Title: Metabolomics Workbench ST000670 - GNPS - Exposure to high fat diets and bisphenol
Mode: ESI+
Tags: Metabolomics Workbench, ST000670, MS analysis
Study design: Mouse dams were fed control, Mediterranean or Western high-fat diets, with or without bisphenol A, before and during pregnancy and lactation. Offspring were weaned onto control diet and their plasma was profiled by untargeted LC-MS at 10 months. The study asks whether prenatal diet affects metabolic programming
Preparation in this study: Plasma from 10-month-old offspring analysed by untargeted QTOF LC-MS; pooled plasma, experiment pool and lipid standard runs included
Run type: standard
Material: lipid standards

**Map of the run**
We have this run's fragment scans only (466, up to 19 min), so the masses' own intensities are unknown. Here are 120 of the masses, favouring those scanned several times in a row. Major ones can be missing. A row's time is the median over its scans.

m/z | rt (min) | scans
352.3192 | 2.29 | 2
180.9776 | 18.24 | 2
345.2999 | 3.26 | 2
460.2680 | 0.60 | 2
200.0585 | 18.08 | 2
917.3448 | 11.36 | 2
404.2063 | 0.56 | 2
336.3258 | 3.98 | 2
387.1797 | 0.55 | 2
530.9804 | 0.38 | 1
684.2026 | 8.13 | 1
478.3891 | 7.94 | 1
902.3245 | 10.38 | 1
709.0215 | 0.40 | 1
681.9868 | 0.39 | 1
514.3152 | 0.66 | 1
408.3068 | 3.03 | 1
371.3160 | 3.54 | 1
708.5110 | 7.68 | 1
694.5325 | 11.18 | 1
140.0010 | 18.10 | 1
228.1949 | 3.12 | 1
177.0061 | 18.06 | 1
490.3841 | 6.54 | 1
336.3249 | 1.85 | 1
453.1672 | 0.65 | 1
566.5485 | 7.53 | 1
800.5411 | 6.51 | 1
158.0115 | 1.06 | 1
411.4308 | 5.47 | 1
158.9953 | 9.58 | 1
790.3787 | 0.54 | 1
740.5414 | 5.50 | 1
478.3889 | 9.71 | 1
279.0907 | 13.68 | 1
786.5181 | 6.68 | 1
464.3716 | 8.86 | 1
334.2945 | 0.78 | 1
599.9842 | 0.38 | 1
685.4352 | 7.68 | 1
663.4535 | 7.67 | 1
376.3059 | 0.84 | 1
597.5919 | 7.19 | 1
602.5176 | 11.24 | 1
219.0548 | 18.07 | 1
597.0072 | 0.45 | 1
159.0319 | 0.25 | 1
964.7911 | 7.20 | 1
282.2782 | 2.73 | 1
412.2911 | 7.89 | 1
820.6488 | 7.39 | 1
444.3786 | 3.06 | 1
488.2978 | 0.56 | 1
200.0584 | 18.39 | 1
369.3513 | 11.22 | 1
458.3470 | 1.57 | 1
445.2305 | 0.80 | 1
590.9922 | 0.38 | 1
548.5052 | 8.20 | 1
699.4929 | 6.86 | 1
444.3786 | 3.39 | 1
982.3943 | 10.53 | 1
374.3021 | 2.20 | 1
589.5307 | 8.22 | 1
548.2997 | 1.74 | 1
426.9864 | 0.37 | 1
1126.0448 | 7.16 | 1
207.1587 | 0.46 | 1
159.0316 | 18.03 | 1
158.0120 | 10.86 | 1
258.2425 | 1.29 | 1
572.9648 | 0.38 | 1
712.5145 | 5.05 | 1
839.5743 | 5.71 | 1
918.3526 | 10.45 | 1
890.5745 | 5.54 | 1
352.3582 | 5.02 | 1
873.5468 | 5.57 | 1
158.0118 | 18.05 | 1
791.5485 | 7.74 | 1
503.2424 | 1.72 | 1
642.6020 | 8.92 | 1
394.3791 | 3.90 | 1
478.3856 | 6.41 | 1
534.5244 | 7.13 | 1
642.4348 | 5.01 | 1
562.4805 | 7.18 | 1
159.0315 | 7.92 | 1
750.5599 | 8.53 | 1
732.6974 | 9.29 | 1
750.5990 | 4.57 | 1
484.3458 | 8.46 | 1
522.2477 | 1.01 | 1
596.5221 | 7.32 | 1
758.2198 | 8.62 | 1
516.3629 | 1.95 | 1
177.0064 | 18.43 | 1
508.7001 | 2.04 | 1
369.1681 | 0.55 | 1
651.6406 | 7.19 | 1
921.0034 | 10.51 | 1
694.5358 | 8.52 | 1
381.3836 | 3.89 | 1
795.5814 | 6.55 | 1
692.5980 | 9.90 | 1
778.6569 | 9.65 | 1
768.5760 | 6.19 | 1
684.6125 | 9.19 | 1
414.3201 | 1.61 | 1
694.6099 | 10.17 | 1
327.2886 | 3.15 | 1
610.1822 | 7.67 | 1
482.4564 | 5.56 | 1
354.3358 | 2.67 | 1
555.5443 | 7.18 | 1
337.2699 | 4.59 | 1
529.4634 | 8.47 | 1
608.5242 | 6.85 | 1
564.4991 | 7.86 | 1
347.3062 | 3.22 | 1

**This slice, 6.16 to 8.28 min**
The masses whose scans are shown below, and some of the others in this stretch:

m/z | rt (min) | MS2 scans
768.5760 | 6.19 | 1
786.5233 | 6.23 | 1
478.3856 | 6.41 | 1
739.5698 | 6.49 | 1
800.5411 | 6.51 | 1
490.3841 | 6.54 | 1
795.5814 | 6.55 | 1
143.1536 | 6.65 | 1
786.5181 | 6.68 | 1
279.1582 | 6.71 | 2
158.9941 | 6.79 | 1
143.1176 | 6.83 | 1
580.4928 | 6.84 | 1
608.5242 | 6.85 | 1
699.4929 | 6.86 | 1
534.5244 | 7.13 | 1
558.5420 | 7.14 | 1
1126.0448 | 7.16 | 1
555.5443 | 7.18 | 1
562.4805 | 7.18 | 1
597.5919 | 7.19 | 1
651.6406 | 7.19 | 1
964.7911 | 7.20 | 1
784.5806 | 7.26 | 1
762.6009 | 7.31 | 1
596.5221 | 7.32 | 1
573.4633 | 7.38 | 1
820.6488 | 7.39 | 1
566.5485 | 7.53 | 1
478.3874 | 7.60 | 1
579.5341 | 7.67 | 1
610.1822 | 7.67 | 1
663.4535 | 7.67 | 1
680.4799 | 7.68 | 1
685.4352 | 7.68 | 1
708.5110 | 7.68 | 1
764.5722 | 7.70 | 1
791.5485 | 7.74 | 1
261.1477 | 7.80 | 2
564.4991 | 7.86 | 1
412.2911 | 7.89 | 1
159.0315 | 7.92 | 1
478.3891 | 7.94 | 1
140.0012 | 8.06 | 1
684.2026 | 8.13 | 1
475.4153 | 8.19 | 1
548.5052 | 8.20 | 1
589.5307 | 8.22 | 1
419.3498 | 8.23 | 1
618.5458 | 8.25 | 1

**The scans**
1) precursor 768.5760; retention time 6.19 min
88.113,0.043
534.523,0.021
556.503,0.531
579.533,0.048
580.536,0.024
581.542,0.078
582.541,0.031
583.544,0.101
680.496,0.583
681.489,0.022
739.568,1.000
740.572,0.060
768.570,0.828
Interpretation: Tentative composition C40H83NO10P+. A better scan would help confirm this. Estimated probability 0.59.
Peaks:
m/z 579.533 C37H71O4+
m/z 768.570 C40H83NO10P+ (precursor)

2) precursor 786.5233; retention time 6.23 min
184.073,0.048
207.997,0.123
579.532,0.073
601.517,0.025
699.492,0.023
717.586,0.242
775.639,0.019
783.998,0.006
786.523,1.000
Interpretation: Tentative composition C40H78NNaO10P+. Estimated probability 0.78. Class: Glycerophospholipids. A better scan would help confirm this.
Peaks:
m/z 207.997 C3H8NNaO6P+
m/z 786.523 C40H78NNaO10P+ (precursor)

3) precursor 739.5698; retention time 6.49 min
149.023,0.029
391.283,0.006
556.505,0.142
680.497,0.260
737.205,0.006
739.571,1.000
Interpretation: Ion C40H81N2NaO6P+, likely [M+Na]+ of C40H81N2O6P; structure open. Estimated probability 0.89. Class: Sphingolipids.
Peaks:
m/z 680.497 C37H72NNaO6P+ (C3H9N lost)
m/z 739.571 C40H81N2NaO6P+ (precursor)

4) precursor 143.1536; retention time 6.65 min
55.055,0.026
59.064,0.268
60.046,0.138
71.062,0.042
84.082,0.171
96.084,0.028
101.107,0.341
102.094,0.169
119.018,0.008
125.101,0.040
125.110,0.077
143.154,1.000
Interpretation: Tentative composition C8H19N2+. This spectrum alone may not be enough to confirm it.

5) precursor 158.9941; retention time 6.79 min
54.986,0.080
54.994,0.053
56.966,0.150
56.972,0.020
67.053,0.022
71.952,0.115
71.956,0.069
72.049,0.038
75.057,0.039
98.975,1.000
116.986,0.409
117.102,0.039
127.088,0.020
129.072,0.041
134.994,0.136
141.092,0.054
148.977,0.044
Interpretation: Reads as inorganic or metal-containing ion. Estimated probability 0.80.

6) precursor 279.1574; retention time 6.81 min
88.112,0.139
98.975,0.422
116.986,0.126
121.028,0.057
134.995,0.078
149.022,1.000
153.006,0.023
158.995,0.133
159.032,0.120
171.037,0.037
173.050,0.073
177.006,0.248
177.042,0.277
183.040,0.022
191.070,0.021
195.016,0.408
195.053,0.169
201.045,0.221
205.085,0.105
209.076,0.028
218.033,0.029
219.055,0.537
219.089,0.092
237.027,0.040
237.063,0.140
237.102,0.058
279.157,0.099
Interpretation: Ion C16H23O4+, likely [M+H]+ of C16H22O4; structure open.

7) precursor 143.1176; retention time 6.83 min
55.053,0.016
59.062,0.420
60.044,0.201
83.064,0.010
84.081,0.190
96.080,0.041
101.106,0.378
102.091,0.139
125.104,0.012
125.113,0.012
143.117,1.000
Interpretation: Composition C7H15N2O+; not identified further. Estimated probability 0.97.
Peaks:
m/z 60.044 C2H6NO+ (C5H9N lost)
m/z 84.081 C5H10N+ (C2H5NO lost)
m/z 96.080 C6H10N+ (CH5NO lost)
m/z 101.106 C5H13N2+ (C2H2O lost)
m/z 102.091 C5H12NO+ (C2H3N lost)
m/z 143.117 C7H15N2O+ (precursor)

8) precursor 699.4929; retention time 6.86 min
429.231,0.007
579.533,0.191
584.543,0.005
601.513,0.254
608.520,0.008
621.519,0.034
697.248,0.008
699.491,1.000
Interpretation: Ion C37H73NaO8P+, likely [M+Na]+ of C37H73O8P; structure open. Estimated probability 0.80. Class: Glycerophospholipids.
Peaks:
m/z 579.533 C35H72NaO4+
m/z 601.513 C37H70NaO4+ (H3PO4 lost)
m/z 699.491 C37H73NaO8P+ (precursor)

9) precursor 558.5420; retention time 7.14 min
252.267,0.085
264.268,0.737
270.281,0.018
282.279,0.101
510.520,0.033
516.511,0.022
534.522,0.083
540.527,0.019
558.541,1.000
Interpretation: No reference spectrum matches. Candidate ion formulas, none certain: C34H72NO4+, score 0.81. Top candidate: [M+H]+ of C34H71NO4. Under C34H72NO4+: fragments: 510.520 C33H68NO2+, 282.279 C18H36NO+, 264.268 C18H34N+, 252.267 C17H34N+.

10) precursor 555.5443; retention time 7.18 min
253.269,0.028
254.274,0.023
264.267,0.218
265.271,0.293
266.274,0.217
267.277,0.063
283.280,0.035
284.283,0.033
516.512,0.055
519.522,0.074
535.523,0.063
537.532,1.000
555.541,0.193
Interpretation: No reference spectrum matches. Candidate ion formulas, none certain: C34H71N2O3+, score 0.91. Top candidate: [M+H]+ of C34H70N2O3. Under C34H71N2O3+: fragments: 537.532 C34H69N2O2+, 519.522 C34H67N2O+, 264.267 C18H34N+. Losses from the precursor: H2O to 537.532.

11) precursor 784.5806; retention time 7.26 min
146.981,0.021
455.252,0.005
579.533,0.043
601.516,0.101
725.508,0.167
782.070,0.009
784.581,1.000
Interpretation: Tentative composition C42H84NNaO8P+. Estimated probability 0.63. Class: Glycerophospholipids.
Peaks:
m/z 146.981 C2H5NaO4P+
m/z 725.508 C39H75NaO8P+ (C3H9N lost)
m/z 784.581 C42H84NNaO8P+ (precursor)

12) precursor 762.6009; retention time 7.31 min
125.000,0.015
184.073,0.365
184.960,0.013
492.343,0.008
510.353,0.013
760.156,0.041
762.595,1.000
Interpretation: PC 34:0, C42H84NO8P, [M+H]+; phosphatidylcholine by its class-specific fragments.
Peaks:
m/z 125.000 C2H6O4P+
m/z 184.073 C5H15NO4P+
m/z 762.595 C42H85NO8P+ (precursor)

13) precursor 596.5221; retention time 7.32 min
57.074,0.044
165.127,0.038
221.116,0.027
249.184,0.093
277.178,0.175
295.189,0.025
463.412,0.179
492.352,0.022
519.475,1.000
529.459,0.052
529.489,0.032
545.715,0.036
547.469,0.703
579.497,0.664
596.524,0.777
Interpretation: Tentative composition C36H70NO5+. Estimated probability 0.62.
Peaks:
m/z 249.184 C16H25O2+
m/z 277.178 C17H25O3+
m/z 463.412 C30H55O3+
m/z 519.475 C34H63O3+ (C2H7NO2 lost)
m/z 529.459 C35H61O3+
m/z 547.469 C35H63O4+
m/z 579.497 C36H67O5+ (NH3 lost)
m/z 596.524 C36H70NO5+ (precursor)

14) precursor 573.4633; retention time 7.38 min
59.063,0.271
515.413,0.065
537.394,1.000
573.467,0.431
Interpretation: Tentative composition C35H66KO3+. This ion alone may not settle the call. Much of the strong signal is not assigned to this ion.

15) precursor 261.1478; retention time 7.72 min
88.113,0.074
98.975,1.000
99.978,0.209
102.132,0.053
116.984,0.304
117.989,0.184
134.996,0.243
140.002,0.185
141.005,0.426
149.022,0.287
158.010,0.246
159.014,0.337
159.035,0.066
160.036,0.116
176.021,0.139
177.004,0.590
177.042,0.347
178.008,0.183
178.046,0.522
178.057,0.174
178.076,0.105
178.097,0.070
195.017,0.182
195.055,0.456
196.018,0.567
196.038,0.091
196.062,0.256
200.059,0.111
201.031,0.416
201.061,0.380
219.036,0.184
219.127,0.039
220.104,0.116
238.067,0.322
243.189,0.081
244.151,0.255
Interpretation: Composition C16H21O3+; not identified further. This ion alone may not settle the call. Much of the strong signal is not assigned to this ion.

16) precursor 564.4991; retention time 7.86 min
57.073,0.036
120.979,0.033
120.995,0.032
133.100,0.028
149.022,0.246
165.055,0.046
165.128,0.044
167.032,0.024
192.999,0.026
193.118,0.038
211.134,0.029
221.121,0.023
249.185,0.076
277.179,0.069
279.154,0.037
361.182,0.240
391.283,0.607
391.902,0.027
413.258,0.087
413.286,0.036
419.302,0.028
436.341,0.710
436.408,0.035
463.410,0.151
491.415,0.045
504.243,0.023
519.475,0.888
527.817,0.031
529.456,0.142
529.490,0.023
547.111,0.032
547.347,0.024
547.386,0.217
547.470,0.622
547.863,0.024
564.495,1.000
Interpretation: Tentative composition C35H66NO4+. Estimated probability 0.57.
Peaks:
m/z 165.055 C9H9O3+
m/z 249.185 C16H25O2+
m/z 277.179 C17H25O3+
m/z 436.341 C26H46NO4+
m/z 519.475 C34H63O3+ (CH3NO lost)
m/z 547.470 C35H63O4+ (NH3 lost)
m/z 564.495 C35H66NO4+ (precursor)

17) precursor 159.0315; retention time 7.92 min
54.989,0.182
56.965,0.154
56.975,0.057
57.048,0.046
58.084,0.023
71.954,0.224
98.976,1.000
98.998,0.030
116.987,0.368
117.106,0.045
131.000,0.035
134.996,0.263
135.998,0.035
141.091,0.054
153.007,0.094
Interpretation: Reads as inorganic or metal-containing ion. Estimated probability 0.80.

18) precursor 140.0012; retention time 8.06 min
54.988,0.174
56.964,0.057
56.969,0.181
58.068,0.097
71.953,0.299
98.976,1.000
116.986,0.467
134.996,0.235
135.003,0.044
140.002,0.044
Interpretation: Reads as inorganic or metal-containing ion. Estimated probability 0.80.

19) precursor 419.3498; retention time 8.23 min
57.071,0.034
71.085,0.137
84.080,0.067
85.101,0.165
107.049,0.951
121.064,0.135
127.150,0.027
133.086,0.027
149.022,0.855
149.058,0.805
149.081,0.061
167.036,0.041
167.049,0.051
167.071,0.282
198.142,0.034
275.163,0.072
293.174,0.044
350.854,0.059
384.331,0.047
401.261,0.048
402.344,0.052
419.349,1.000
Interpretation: Ion C27H47O3+, likely [M+H]+ of C27H46O3; structure open. Estimated probability 0.95. Class: Fatty Acyls.
Peaks:
m/z 71.085 C5H11+
m/z 85.101 C6H13+
m/z 107.049 C7H7O+
m/z 121.064 C8H9O+
m/z 149.058 C9H9O2+
m/z 167.071 C9H11O3+
m/z 419.349 C27H47O3+ (precursor)
Possible structures for C27H46O3 [M+H]+ (probability):
octadecyl 3-(4-hydroxyphenyl)propanoate, CCCCCCCCCCCCCCCCCCOC(=O)CCc1ccc(O)cc1 0.29
something else 0.71

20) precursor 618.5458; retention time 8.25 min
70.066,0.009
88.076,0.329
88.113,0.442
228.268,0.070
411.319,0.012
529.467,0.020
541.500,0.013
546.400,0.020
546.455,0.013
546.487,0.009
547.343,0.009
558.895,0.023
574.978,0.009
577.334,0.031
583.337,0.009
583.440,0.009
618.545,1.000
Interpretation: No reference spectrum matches. Candidate ion formulas, none certain: C39H72NO4+, score 0.70. By mass alone: 88.113 C5H14N+, 88.076 C4H10NO+.

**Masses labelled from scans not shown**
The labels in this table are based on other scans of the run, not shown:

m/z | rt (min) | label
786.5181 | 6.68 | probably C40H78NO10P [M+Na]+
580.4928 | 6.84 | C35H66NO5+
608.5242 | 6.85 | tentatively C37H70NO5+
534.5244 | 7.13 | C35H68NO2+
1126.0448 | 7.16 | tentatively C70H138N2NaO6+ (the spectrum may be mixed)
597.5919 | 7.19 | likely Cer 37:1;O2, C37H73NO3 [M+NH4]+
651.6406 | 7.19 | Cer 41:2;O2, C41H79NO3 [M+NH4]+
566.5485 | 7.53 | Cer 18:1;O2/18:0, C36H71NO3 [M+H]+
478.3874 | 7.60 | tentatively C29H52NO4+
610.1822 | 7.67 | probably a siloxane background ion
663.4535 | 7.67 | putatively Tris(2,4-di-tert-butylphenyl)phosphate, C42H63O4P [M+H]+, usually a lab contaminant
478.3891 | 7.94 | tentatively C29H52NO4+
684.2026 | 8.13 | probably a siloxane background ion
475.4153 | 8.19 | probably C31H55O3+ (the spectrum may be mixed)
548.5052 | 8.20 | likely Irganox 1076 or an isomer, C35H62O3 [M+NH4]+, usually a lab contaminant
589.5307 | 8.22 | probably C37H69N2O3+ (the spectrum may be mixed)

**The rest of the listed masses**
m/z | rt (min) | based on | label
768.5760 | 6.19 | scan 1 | tentatively C40H83NO10P+
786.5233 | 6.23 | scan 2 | tentatively C40H78NNaO10P+
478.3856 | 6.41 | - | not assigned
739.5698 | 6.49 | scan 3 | probably C40H81N2O6P [M+Na]+
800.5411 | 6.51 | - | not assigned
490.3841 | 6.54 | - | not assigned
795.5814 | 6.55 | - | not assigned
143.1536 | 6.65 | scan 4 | tentatively C8H19N2+
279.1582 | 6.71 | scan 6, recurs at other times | probably C16H22O4 [M+H]+ (perhaps background, or a peak's tail)
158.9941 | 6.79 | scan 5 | probably an inorganic or metal-containing ion
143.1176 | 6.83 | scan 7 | C7H15N2O+
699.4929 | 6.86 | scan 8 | probably C37H73O8P [M+Na]+
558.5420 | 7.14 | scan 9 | not assigned
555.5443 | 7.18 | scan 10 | not assigned
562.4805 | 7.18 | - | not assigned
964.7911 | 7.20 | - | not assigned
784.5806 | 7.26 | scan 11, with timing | probably [M+Na]+ of the molecule that gives 762.6009 (PC 34:0)
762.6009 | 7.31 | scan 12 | PC 34:0, C42H84NO8P [M+H]+
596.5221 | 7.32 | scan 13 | tentatively C36H70NO5+
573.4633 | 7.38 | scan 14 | tentatively C35H66KO3+ (the spectrum may be mixed)
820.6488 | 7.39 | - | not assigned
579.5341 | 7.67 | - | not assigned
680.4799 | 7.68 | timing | probably [M+NH4]+ of the molecule that gives 663.4535 (putatively Tris(2,4-di-tert-butylphenyl)phosphate), usually a lab contaminant
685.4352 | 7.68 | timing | probably [M+Na]+ of the molecule that gives 663.4535 (putatively Tris(2,4-di-tert-butylphenyl)phosphate), usually a lab contaminant
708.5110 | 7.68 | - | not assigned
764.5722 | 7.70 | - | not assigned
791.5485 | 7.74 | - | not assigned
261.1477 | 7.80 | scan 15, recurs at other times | probably C16H21O3+ (the spectrum may be mixed) (perhaps background, or a peak's tail)
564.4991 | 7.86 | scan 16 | tentatively C35H66NO4+
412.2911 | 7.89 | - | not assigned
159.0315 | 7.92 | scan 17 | probably an inorganic or metal-containing ion
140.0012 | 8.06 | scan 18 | probably an inorganic or metal-containing ion
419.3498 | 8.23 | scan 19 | probably C27H46O3 [M+H]+
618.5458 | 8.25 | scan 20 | not assigned

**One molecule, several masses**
- At 7.31 min, 2 masses probably come from one molecule, PC 34:0 (C42H84NO8P): 762.6009 [M+H]+ and 784.5806 [M+Na]+.
- At 7.67 min, 3 masses probably come from one molecule, putatively Tris(2,4-di-tert-butylphenyl)phosphate (C42H63O4P), usually a lab contaminant: 663.4535 [M+H]+, 685.4352 [M+Na]+ and 680.4799 [M+NH4]+.